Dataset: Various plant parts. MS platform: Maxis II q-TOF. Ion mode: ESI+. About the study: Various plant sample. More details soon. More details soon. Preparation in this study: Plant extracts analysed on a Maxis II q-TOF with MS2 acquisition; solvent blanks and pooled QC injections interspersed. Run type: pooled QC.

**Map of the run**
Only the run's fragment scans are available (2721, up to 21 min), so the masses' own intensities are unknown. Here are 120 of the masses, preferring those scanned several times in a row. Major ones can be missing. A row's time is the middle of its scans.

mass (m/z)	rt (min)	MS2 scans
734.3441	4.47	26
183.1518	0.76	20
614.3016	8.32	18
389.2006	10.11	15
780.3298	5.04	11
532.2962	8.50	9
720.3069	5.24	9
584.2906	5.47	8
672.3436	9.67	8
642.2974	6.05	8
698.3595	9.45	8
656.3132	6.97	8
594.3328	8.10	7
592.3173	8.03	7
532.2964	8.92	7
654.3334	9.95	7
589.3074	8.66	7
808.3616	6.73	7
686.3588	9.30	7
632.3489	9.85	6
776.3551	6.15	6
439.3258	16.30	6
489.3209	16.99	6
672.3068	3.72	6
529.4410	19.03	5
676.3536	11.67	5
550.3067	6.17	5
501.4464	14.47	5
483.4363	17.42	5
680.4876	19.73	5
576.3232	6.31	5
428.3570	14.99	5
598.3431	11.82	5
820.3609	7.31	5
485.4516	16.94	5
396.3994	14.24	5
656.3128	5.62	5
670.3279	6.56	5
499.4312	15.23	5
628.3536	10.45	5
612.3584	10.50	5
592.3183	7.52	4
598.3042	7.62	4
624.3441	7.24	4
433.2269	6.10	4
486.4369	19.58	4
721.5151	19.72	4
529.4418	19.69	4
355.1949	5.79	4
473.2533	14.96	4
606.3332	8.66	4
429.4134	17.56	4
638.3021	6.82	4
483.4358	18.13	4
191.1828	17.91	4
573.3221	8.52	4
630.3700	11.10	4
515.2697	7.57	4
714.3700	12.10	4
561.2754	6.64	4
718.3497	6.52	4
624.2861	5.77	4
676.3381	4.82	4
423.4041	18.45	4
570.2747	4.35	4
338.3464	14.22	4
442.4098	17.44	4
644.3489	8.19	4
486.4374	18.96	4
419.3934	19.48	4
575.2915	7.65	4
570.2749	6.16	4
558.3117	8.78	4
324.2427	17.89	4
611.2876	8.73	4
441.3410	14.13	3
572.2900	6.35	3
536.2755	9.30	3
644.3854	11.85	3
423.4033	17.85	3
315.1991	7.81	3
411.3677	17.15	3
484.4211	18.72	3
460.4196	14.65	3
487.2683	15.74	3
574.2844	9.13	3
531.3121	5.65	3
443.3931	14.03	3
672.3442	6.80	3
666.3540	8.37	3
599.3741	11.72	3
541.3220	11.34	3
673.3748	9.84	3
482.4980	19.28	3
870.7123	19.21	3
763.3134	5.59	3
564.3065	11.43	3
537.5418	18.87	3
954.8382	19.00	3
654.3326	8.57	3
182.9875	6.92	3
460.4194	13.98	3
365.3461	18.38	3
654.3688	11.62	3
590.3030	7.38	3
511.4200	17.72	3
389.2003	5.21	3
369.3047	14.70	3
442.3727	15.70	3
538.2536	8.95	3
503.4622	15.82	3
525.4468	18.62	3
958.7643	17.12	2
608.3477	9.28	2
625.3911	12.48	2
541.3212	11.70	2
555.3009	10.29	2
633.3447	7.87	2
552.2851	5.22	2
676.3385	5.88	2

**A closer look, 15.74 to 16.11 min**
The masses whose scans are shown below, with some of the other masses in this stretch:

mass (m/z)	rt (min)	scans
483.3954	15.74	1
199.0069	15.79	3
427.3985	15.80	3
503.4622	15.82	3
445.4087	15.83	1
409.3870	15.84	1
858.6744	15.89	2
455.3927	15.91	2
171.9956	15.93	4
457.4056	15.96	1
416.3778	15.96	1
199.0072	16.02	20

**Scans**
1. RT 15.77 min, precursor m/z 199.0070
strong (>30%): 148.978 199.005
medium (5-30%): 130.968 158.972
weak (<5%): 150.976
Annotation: Likely inorganic or metal-containing ion. Confidence 0.80.

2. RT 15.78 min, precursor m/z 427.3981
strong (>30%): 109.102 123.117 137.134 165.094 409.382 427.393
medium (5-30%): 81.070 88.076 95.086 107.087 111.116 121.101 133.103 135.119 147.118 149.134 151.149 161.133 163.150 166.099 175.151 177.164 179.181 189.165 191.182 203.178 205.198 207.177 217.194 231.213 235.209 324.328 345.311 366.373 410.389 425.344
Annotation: Ion C30H51O+, likely [M+H]+ of C30H50O; structure open. A better scan would help confirm this. Confidence 0.71.
Assigned peaks: 81.070: C6H9+; 95.086: C7H11+; 109.102: C8H13+; 111.116: C8H15+; 121.101: C9H13+; 123.117: C9H15+; 133.103: C10H13+; 137.134: C10H17+; 147.118: C11H15+; 149.134: C11H17+; 151.149: C11H19+; 161.133: C12H17+; 177.164: C13H21+; 179.181: C13H23+; 189.165: C14H21+; 203.178: C15H23+; 217.194: C16H25+; 231.213: C17H27+; 345.311: C24H41O+; 409.382: C30H49+; 427.393: precursor

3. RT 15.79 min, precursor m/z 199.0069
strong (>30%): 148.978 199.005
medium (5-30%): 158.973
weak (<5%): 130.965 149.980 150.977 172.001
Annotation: Likely inorganic or metal-containing ion. Confidence 0.80.

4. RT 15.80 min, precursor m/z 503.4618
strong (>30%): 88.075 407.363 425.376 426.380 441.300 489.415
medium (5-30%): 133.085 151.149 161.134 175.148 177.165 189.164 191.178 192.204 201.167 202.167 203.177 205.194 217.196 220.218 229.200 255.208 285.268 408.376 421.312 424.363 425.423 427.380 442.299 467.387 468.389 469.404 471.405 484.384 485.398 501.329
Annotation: Small ions: 151.149 C11H19+, 88.075 C4H10NO+. No formula scored well. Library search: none.

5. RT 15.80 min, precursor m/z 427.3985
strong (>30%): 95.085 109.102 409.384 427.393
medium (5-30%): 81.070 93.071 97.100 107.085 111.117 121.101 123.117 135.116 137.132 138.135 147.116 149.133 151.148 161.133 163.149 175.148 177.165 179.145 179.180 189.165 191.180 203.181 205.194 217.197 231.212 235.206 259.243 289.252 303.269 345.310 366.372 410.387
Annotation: Ion C30H51O+, likely [M+H]+ of C30H50O; structure open. Confidence 0.73. Class: Prenol lipids.
Assigned peaks: 81.070: C6H9+; 93.071: C7H9+; 95.085: C7H11+; 97.100: C7H13+; 107.085: C8H11+; 109.102: C8H13+; 111.117: C8H15+; 121.101: C9H13+; 123.117: C9H15+; 135.116: C10H15+; 137.132: C10H17+; 147.116: C11H15+; 149.133: C11H17+; 151.148: C11H19+; 161.133: C12H17+; 163.149: C12H19+; 175.148: C13H19+; 177.165: C13H21+; 179.180: C13H23+; 189.165: C14H21+; 191.180: C14H23+; 203.181: C15H23+; 205.194: C15H25+; 217.197: C16H25+; 231.212: C17H27+; 235.206: C16H27O+; 259.243: C19H31+; 289.252: C20H33O+; 303.269: C21H35O+; 409.384: C30H49+; 427.393: precursor

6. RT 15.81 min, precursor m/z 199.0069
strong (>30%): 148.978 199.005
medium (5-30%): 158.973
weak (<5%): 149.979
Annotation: Likely inorganic or metal-containing ion. Confidence 0.80.

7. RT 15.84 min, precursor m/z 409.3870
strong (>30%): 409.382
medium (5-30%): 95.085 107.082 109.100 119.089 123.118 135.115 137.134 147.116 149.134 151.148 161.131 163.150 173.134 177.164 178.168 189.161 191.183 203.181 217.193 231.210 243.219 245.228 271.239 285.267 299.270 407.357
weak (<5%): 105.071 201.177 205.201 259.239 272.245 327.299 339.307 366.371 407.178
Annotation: Ion formula probably C30H49+. A better scan would help confirm this. Confidence 0.85.
Assigned peaks: 95.085: C7H11+; 105.071: C8H9+; 109.100: C8H13+; 123.118: C9H15+; 135.115: C10H15+; 137.134: C10H17+; 147.116: C11H15+; 149.134: C11H17+; 151.148: C11H19+; 161.131: C12H17+; 173.134: C13H17+; 177.164: C13H21+; 203.181: C15H23+; 217.193: C16H25+; 231.210: C17H27+; 245.228: C18H29+; 259.239: C19H31+; 271.239: C20H31+; 299.270: C22H35+; 339.307: C25H39+; 409.382: precursor

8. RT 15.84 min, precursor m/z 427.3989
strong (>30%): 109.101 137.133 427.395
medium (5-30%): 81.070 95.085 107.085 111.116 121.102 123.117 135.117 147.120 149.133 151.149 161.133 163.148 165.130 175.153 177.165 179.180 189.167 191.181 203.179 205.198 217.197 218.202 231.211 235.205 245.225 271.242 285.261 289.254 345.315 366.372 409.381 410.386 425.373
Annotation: Ion C30H51O+, likely [M+H]+ of C30H50O; structure open. Confidence 0.73. Class: Prenol lipids.
Assigned peaks: 81.070: C6H9+; 95.085: C7H11+; 107.085: C8H11+; 109.101: C8H13+; 111.116: C8H15+; 121.102: C9H13+; 123.117: C9H15+; 135.117: C10H15+; 137.133: C10H17+; 149.133: C11H17+; 151.149: C11H19+; 161.133: C12H17+; 163.148: C12H19+; 177.165: C13H21+; 179.180: C13H23+; 191.181: C14H23+; 203.179: C15H23+; 217.197: C16H25+; 231.211: C17H27+; 235.205: C16H27O+; 245.225: C18H29+; 271.242: C20H31+; 289.254: C20H33O+; 345.315: C24H41O+; 409.381: C30H49+; 427.395: precursor

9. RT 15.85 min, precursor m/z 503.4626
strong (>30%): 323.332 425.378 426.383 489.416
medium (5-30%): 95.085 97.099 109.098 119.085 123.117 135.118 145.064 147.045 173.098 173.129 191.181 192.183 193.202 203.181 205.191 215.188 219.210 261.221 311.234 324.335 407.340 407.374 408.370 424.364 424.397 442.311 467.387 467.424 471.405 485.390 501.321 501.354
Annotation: Small ions: 135.118 C10H15+. No formula scored well. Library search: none.

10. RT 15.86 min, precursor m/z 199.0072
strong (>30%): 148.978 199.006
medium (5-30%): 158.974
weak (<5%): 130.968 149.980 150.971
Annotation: Likely inorganic or metal-containing ion. Confidence 0.80.

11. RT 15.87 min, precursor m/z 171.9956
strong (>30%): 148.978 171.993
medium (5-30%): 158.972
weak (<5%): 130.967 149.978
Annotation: Likely inorganic or metal-containing ion. Confidence 0.80.

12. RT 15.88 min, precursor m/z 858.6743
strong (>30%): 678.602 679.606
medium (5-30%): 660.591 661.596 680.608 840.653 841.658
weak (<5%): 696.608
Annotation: Probably HexCer 42:2;O5, C48H91NO11, as [M+H]+. Confidence 0.88.
Assigned peaks: 660.591: C42H78NO4+; 678.602: C42H80NO5+; 840.653: C48H90NO10+

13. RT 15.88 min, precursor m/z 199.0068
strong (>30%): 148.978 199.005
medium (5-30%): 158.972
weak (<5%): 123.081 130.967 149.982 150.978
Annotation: Likely inorganic or metal-containing ion. Confidence 0.80.

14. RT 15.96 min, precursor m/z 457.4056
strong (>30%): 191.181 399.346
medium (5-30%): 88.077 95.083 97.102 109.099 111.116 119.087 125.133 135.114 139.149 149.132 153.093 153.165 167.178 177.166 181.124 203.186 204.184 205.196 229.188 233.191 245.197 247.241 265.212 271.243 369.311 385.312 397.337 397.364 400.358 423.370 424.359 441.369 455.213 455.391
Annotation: Ion formula probably C26H53N2O4+. This ion alone may not settle the call. Confidence 0.65.
Assigned peaks: 88.077: C4H10NO+; 97.102: C7H13+; 111.116: C8H15+; 119.087: C9H11+; 125.133: C9H17+; 135.114: C5H15N2O2+; 139.149: C10H19+; 149.132: C11H17+; 153.165: C11H21+; 167.178: C12H23+; 181.124: C11H17O2+; 191.181: C14H23+; 205.196: C15H25+; 229.188: C12H25N2O2+; 233.191: C16H25O+; 247.241: C18H31+; 265.212: C12H29N2O4+; 369.311: C21H41N2O3+; 397.337: C23H45N2O3+; 397.364: C25H49O3+; 399.346: C24H47O4+; 441.369: C25H49N2O4+

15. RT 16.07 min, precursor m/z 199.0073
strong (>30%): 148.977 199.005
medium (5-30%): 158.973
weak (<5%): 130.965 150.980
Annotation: Likely inorganic or metal-containing ion. Confidence 0.80.

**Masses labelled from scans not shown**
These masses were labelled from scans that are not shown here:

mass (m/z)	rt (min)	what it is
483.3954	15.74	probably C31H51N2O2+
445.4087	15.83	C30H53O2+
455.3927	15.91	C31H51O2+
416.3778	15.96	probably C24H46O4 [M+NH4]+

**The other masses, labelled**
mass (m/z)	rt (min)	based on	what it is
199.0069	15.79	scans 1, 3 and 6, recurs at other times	probably an inorganic or metal-containing ion (perhaps background, or a peak's tail)
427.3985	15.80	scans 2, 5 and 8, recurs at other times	probably C30H50O [M+H]+ (perhaps background, or a peak's tail)
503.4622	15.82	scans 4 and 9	unlabelled
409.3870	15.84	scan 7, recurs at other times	tentatively C30H49+ (perhaps background, or a peak's tail)
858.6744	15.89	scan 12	likely HexCer 42:2;O5, C48H91NO11 [M+H]+
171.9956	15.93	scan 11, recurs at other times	probably an inorganic or metal-containing ion (perhaps background, or a peak's tail)
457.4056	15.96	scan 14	tentatively C26H53N2O4+
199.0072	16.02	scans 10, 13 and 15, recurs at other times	probably an inorganic or metal-containing ion (perhaps background, or a peak's tail)